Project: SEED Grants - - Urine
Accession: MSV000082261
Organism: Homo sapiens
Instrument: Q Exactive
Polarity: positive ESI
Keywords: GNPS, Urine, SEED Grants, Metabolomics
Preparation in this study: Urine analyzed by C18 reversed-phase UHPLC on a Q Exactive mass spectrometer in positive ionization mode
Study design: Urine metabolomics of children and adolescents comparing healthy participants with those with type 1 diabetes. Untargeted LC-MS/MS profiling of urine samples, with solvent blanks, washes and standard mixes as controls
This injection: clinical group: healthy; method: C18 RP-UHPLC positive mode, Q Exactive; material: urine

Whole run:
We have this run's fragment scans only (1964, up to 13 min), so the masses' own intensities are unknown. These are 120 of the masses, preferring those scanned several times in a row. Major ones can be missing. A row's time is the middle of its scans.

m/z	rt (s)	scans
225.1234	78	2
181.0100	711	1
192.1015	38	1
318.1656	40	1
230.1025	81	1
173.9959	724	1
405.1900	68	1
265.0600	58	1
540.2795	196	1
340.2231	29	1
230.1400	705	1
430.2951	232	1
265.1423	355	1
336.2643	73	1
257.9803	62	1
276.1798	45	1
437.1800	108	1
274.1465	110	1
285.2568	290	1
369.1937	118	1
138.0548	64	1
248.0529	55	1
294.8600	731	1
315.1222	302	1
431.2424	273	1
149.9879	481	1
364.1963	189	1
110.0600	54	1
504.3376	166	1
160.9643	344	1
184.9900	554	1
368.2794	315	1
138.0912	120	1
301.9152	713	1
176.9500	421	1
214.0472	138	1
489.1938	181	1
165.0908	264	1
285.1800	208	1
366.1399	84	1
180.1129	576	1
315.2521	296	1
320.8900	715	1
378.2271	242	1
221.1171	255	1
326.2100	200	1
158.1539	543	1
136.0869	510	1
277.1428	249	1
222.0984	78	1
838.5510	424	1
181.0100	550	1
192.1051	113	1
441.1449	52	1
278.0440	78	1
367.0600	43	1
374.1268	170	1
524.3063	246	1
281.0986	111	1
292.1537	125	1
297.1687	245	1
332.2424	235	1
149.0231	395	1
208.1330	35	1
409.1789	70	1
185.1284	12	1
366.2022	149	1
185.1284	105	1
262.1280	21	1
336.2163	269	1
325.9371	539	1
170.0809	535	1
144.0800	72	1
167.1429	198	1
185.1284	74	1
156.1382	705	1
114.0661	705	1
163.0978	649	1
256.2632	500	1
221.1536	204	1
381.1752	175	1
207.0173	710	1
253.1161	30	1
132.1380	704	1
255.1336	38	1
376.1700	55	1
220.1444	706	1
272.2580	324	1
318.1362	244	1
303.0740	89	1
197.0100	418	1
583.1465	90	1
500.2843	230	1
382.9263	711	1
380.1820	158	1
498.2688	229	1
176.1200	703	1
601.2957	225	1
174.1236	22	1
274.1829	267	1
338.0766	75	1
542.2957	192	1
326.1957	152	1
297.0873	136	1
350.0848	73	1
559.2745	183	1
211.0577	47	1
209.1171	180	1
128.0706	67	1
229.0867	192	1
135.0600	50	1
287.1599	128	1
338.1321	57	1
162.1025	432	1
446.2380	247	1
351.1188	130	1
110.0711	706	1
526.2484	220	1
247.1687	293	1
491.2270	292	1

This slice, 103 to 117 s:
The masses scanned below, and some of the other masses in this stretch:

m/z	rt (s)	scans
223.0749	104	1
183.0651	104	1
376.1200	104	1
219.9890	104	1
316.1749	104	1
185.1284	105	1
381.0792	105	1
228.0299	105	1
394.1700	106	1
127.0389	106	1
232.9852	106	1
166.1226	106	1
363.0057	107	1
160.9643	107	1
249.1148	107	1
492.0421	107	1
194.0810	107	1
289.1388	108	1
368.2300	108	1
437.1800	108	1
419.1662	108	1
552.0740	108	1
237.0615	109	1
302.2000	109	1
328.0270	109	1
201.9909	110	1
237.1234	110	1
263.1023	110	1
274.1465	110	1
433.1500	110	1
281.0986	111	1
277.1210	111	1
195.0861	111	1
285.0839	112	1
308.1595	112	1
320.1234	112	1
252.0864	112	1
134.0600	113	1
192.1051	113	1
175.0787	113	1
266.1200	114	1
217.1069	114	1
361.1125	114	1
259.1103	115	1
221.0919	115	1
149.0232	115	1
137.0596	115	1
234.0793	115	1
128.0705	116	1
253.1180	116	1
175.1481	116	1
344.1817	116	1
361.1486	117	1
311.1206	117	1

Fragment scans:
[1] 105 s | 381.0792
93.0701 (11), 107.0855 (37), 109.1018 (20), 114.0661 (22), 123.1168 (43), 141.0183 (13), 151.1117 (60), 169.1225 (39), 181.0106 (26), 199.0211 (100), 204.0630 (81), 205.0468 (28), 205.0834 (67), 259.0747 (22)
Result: Tentative composition C15H18NaO10+.
Peaks:
  93.0701: C7H9+
  107.0855: C8H11+
  109.1018: C8H13+
  123.1168: C9H15+
  141.0183: C6H5O4+
  151.1117: C10H15O+
  181.0106: C6H6NaO5+
  199.0211: C6H8NaO6+
  205.0468: C9H10NaO4+
  205.0834: C10H14NaO3+

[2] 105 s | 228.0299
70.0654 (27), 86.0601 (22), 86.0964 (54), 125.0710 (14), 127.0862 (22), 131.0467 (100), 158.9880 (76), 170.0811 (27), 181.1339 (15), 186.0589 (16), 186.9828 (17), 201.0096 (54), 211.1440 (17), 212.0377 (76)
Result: Tentative composition C7H11NNaO4S+. Another ion of the same compound would help confirm this. Some main peaks are unassigned, so the spectrum may be mixed.

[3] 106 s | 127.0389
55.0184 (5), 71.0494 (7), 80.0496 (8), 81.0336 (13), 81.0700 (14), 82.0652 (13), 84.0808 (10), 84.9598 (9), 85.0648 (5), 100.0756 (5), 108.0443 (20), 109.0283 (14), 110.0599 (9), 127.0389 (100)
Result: Mass differences fit H2O to 109.0283, CH2O2 to 81.0336. Low-mass fragments fit 109.0283 C6H5O2+, 81.0336 C5H5O+, 71.0494 C4H7O+, 55.0184 C3H3O+.

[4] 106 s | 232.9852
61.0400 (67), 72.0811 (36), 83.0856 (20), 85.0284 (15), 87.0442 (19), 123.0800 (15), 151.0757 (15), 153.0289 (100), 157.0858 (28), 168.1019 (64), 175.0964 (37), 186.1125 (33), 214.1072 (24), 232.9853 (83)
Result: Mass differences fit SO3 to 153.0289. Low-mass fragments fit 153.0289 C6H5N2O3+, 85.0284 C4H5O2+.

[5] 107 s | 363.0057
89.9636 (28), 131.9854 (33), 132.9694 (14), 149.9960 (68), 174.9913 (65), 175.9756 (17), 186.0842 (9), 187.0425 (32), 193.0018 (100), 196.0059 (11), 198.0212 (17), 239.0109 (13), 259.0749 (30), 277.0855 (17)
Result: Not annotated.

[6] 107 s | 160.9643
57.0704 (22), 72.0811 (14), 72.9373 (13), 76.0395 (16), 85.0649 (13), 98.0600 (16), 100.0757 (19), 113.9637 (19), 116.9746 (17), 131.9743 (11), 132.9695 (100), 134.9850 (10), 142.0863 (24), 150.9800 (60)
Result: Mass differences fit CO to 132.9695, CO2 to 116.9746.

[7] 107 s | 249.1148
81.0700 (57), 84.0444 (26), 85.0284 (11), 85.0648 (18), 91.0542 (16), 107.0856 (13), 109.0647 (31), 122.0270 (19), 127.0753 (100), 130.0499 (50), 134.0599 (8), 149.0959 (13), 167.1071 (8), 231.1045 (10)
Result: Low-mass fragments fit 127.0753 C7H11O2+, 107.0856 C8H11+, 91.0542 C7H7+, 85.0648 C5H9O+, 85.0284 C4H5O2+, 81.0700 C6H9+. Commonly read as 91.0542 (benzyl or tropylium), though other structures fit.

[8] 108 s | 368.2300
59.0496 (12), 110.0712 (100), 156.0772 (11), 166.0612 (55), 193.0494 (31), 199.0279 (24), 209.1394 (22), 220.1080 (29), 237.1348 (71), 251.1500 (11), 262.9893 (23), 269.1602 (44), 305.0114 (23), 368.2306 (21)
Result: [M+H]+ of C17H29N5O4; a weak lead is CC(C)CC(NC(=O)C(Cc1cnc[nH]1)NC(=O)C(N)C(C)C)C(=O)O or something close to it.
Peaks:
  59.0496: C3H7O+
  110.0712: C5H8N3+
  156.0772: C6H10N3O2+
  166.0612: C7H8N3O2+
  193.0494: C10H9O4+
  209.1394: C10H17N4O+
  220.1080: C11H14N3O2+
  237.1348: C11H17N4O2+
  251.1500: C12H19N4O2+
  269.1602: C12H21N4O3+ loss of C5H9NO
  368.2306: C17H30N5O4+ (precursor)

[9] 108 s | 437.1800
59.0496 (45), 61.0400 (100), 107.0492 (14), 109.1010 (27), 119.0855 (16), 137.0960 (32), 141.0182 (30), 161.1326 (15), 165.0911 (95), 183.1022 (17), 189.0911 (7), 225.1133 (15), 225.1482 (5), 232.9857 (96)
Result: Low-mass fragments fit 161.1326 C12H17+, 137.0960 C9H13O+, 119.0855 C9H11+, 109.1010 C8H13+, 107.0492 C7H7O+, 59.0496 C3H7O+.

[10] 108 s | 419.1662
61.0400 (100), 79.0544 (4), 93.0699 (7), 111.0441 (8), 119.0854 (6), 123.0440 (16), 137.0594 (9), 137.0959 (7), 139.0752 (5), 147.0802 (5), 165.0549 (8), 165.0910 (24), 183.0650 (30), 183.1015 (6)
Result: Candidate ion formulas, none certain: C17H27N2O10+, score 0.57; C18H31N2O5S2+, score 0.13. Top candidate: [M+H]+ of C17H26N2O10. Under C17H27N2O10+: peaks explained: 183.1015 C10H15O3+, 183.0650 C9H11O4+, 165.0910 C10H13O2+, 165.0549 C9H9O3+, 147.0802 C10H11O+, 139.0752 C8H11O2+, 137.0959 C9H13O+, 137.0594 C8H9O2+, 123.0440 C7H7O2+, 119.0854 C9H11+, 111.0441 C6H7O2+, 93.0699 C7H9+, 79.0544 C6H7+.

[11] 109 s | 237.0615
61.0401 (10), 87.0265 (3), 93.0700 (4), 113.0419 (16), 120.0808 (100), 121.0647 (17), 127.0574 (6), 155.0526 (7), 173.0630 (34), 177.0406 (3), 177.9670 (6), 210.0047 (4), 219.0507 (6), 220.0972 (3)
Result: Low-mass fragments fit 121.0647 C8H9O+.

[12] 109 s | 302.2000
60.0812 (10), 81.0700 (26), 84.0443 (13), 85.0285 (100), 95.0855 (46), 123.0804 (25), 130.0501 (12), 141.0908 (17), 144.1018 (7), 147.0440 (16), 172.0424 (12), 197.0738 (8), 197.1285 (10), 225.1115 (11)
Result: Low-mass fragments fit 123.0804 C8H11O+, 95.0855 C7H11+, 85.0285 C4H5O2+, 84.0443 C4H6NO+, 81.0700 C6H9+, 60.0812 C3H10N+. Commonly read as 85.0285 (the acylcarnitine marker), though other structures fit.

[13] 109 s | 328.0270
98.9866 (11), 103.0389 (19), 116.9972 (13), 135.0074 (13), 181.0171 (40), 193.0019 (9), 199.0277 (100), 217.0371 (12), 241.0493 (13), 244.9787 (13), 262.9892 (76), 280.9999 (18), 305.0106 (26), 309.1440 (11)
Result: Likely metal adduct ion.

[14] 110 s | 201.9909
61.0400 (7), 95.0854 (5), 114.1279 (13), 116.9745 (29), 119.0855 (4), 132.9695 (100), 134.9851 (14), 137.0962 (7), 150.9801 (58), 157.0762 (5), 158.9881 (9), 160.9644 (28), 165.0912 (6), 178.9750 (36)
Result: Likely inorganic or metal-containing ion.

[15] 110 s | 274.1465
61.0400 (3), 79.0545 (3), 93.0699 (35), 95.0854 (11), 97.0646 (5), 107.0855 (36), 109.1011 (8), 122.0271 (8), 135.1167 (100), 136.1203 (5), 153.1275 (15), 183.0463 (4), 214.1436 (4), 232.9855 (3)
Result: The ion is C13H24NO3S+.
Peaks:
  93.0699: C7H9+
  95.0854: C7H11+
  97.0646: C6H9O+
  107.0855: C8H11+
  109.1011: C8H13+
  122.0271: C3H8NO2S+
  135.1167: C10H15+
  153.1275: C10H17O+

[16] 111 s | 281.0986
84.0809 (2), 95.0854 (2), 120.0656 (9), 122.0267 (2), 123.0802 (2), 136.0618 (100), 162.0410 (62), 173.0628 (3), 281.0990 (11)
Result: Tentatively 3-hydroxy-2-(7H-purin-6-ylcarbamoylamino)butanoic acid, CC(O)C(NC(=O)Nc1ncnc2nc[nH]c12)C(=O)O (C10H12N6O4, [M+H]+).
Candidates for C10H12N6O4 [M+H]+, with the chance of each:
  66% 3-hydroxy-2-(7H-purin-6-ylcarbamoylamino)butanoic acid, CC(O)C(NC(=O)Nc1ncnc2nc[nH]c12)C(=O)O
  34% other
Peaks:
  120.0656: C4H10NO3+
  136.0618: C5H6N5+
  162.0410: C6H4N5O+
  281.0990: C10H13N6O4+ (precursor)

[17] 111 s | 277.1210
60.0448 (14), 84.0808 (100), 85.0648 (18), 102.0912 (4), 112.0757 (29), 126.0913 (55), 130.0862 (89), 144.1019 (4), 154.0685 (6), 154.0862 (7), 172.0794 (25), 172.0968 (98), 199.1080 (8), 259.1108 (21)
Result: Formula only (level 4): C11H20N2O4S, [M+H]+.
Peaks:
  60.0448: C2H6NO+
  84.0808: C5H10N+
  85.0648: C5H9O+
  112.0757: C6H10NO+
  126.0913: C7H12NO+
  130.0862: C6H12NO2+
  154.0685: C8H12NS+
  154.0862: C8H12NO2+
  172.0794: C8H14NOS+
  172.0968: C8H14NO3+
  199.1080: C9H15N2O3+ loss of C2H6OS
  259.1108: C11H19N2O3S+ loss of H2O

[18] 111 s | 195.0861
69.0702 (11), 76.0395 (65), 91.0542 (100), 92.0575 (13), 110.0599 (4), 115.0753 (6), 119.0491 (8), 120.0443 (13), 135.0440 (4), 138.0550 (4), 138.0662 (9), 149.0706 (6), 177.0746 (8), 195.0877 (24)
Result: C8H11N4O2+; most likely C8H10N4O2 as [M+H]+. No structure assigned.
Peaks:
  69.0702: C5H9+
  76.0395: C2H6NO2+
  120.0443: C7H6NO+ loss of CH5N3O
  138.0550: C7H8NO2+ loss of CH3N3
  138.0662: C6H8N3O+ loss of C2H3NO
  195.0877: C8H11N4O2+ (precursor)

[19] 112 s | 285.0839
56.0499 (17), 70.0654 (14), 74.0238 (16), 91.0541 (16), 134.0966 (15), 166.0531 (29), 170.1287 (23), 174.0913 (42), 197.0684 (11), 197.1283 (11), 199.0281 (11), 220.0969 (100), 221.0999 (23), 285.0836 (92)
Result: C13H14N2NaO4+; most likely C13H14N2O4 as [M+Na]+. No structure assigned. Another ion of the same compound would help confirm this.
Peaks:
  56.0499: C3H6N+
  70.0654: C4H8N+
  74.0238: C2H4NO2+
  91.0541: C7H7+
  134.0966: C9H12N+
  166.0531: C11H6N2+•
  174.0913: C11H12NO+
  197.0684: C10H10N2NaO+ loss of C3H4O3
  220.0969: C12H14NO3+ loss of CNNaO
  285.0836: C13H14N2NaO4+ (precursor)

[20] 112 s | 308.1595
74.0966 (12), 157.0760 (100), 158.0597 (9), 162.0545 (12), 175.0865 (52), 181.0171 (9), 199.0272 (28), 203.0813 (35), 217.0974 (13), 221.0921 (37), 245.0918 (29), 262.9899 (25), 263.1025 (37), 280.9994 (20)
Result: Mass differences fit C2H7N to 263.1025, C3H9NO2 to 217.0974. Low-mass fragments fit 157.0760 C10H9N2+, 74.0966 C4H12N+. Candidate ion formulas, none certain: C15H22N3O4+, score 0.11.

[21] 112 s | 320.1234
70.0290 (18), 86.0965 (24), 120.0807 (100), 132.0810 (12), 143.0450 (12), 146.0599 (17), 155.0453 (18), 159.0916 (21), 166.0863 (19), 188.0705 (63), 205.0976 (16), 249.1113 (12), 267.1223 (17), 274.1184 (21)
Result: [M+H]+ of C15H17N3O5; a weak lead is aspartyltryptophan, NC(CC(=O)O)C(=O)NC(Cc1c[nH]c2ccccc12)C(=O)O or something close to it.
Candidates for C15H17N3O5 [M+H]+, with the chance of each:
  20% aspartyltryptophan, NC(CC(=O)O)C(=O)NC(Cc1c[nH]c2ccccc12)C(=O)O
  80% other
Peaks:
  70.0290: C3H4NO+
  86.0965: C5H12N+
  120.0807: C8H10N+
  132.0810: C9H10N+
  143.0450: C5H7N2O3+
  146.0599: C9H8NO+
  155.0453: C6H7N2O3+
  159.0916: C10H11N2+
  166.0863: C9H12NO2+
  188.0705: C11H10NO2+
  205.0976: C11H13N2O2+
  249.1113: C14H17O4+ loss of CHN3O
  267.1223: C12H17N3O4+•
  274.1184: C14H16N3O3+ loss of CH2O2

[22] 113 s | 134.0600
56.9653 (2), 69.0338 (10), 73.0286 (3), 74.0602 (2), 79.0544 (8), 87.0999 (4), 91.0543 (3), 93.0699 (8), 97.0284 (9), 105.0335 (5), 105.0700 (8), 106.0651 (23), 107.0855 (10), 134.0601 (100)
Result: C8H8NO+; most likely C8H7NO as [M+H]+. No structure assigned.
Candidates for C8H7NO [M+H]+, with the chance of each:
  22% 2-Oxindole, O=C1Cc2ccccc2N1
  13% 3-hydroxyindole, Oc1c[nH]c2ccccc12
  7% Mandelonitrile, N#CC(O)c1ccccc1
  3% 5-hydroxyindole, Oc1ccc2[nH]ccc2c1
  55% other
Peaks:
  69.0338: C4H5O+ loss of C4H3N
  79.0544: C6H7+ loss of C2HNO
  91.0543: C7H7+ loss of HNCO
  105.0335: C7H5O+ loss of CH3N
  106.0651: C7H8N+ loss of CO
  134.0601: C8H8NO+ (precursor)

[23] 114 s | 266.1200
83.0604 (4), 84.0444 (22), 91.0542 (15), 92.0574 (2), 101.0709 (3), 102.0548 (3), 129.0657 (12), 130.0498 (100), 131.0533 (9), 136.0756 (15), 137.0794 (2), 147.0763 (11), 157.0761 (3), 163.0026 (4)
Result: Low-mass fragments fit 136.0756 C8H10NO+, 91.0542 C7H7+, 84.0444 C4H6NO+. Commonly read as 136.0756 (tyrosine immonium), 91.0542 (benzyl or tropylium), 84.0444 (glutamate or glutamine fragment), though other structures fit.

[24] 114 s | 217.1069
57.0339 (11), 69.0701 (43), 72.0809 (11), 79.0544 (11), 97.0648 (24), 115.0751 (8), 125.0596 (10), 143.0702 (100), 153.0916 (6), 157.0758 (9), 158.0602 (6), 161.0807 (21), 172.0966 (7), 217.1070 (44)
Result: Tentative composition C10H17O5+.
Peaks:
  57.0339: C3H5O+
  69.0701: C5H9+
  79.0544: C6H7+
  97.0648: C6H9O+
  115.0751: C6H11O2+
  125.0596: C7H9O2+ loss of C3H8O3
  143.0702: C7H11O3+ loss of C3H6O2
  153.0916: C9H13O2+ loss of CH2O2 + H2O
  161.0807: C7H13O4+ loss of C3H4O
  217.1070: C10H17O5+ (precursor)

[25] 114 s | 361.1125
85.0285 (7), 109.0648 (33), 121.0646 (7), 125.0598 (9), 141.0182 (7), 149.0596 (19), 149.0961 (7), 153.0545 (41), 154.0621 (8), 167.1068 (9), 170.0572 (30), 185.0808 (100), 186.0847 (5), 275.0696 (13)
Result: C15H21O10+; most likely C15H20O10 as [M+H]+. No structure assigned.
Peaks:
  85.0285: C4H5O2+
  109.0648: C7H9O+
  121.0646: C8H9O+
  125.0598: C7H9O2+
  141.0182: C6H5O4+
  149.0596: C9H9O2+
  149.0961: C10H13O+
  153.0545: C8H9O3+
  167.1068: C10H15O2+
  170.0572: C8H10O4+•
  185.0808: C9H13O4+

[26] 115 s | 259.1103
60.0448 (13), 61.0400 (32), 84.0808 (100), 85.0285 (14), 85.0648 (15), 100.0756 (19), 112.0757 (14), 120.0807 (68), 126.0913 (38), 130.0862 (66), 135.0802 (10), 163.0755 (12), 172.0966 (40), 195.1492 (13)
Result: Appears at about the same time as scan 17, and together they fit one molecule, C11H20N2O4S, as [M+H]+ there and [M+H-H2O]+ here. That would make the ion C11H19N2O3S+.
Peaks:
  60.0448: C2H6NO+
  84.0808: C5H10N+
  85.0285: C4H5O2+
  85.0648: C5H9O+
  100.0756: C5H10NO+
  112.0757: C6H10NO+
  120.0807: C8H10N+
  126.0913: C7H12NO+
  130.0862: C6H12NO2+
  135.0802: C9H11O+
  163.0755: C10H11O2+
  172.0966: C8H14NO3+ loss of C3H5NS
  195.1492: C11H19N2O+ loss of O2S

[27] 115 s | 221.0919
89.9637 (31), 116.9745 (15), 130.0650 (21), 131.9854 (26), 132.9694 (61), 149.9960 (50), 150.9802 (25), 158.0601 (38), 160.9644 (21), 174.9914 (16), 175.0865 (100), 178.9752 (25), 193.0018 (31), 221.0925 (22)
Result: C11H13N2O3+; most likely C11H12N2O3 as [M+H]+. No structure assigned. Some main peaks are unassigned, so the spectrum may be mixed.

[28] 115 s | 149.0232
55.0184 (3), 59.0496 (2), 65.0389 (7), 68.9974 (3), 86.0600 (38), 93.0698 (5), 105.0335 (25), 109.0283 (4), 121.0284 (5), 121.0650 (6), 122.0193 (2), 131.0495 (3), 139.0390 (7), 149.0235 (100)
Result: Tentative composition C8H5O3+.

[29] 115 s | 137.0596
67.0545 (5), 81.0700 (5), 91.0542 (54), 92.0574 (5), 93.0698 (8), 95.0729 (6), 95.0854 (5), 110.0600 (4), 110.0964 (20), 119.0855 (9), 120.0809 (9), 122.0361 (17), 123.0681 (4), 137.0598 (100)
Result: Mass differences fit CO2 to 93.0698, CH2O2 to 91.0542. Low-mass fragments fit 93.0698 C7H9+, 91.0542 C7H7+, 81.0700 C6H9+, 67.0545 C5H7+. Commonly read as 91.0542 (benzyl or tropylium), though other structures fit.

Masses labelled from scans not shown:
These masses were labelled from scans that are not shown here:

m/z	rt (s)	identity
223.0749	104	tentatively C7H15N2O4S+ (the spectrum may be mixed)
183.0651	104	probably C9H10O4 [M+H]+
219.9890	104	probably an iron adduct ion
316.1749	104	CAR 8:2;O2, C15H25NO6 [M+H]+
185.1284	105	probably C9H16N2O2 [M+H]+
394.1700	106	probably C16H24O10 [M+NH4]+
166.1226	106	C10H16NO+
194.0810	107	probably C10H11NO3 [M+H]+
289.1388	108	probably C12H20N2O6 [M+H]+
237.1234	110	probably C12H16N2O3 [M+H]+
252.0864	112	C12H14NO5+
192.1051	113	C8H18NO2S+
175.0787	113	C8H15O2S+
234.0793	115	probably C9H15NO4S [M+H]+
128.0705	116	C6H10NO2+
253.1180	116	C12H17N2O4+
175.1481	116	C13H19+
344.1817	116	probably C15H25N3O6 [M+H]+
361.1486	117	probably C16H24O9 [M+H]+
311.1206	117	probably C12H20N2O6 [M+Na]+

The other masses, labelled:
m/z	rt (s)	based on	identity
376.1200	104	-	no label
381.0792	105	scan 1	tentatively C15H18NaO10+
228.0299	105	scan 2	tentatively C7H11NNaO4S+ (the spectrum may be mixed)
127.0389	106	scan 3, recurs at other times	no label (perhaps background, or a peak's tail)
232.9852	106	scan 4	no label
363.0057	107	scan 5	no label
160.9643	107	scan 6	no label
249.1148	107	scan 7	no label
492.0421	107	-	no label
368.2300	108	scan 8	tentatively CC(C)CC(NC(=O)C(Cc1cnc[nH]1)NC(=O)C(N)C(C)C)C(=O)O or an isomer, C17H29N5O4 [M+H]+
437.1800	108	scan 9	no label
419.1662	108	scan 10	no label
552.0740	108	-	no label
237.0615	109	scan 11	no label
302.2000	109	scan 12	no label
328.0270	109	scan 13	probably a metal adduct ion
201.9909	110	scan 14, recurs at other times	probably an inorganic or metal-containing ion (perhaps background, or a peak's tail)
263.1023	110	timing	probably [M+H]+ of the molecule that gives 285.0839 (C13H14N2O4)
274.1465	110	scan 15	C13H24NO3S+
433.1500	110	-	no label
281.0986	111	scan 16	tentatively 3-hydroxy-2-(7H-purin-6-ylcarbamoylamino)butanoic acid, C10H12N6O4 [M+H]+
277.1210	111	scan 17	probably C11H20N2O4S [M+H]+
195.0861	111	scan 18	probably C8H10N4O2 [M+H]+
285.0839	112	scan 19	probably C13H14N2O4 [M+Na]+
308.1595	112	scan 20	no label
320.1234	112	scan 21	tentatively aspartyltryptophan or an isomer, C15H17N3O5 [M+H]+
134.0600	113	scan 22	probably C8H7NO [M+H]+
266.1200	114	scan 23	no label
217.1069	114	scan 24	tentatively C10H17O5+
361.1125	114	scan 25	probably C15H20O10 [M+H]+
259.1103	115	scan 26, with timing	probably [M+H-H2O]+ of the molecule that gives 277.1210 (C11H20N2O4S)
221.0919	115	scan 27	probably C11H12N2O3 [M+H]+ (the spectrum may be mixed)
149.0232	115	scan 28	tentatively C8H5O3+
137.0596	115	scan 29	no label

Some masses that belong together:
- At 111 s, 2 masses probably come from one molecule, C11H20N2O4S: 277.1210 [M+H]+ and 259.1103 [M+H-H2O]+.
- At 112 s, 2 masses probably come from one molecule, C13H14N2O4: 285.0839 [M+Na]+ and 263.1023 [M+H]+.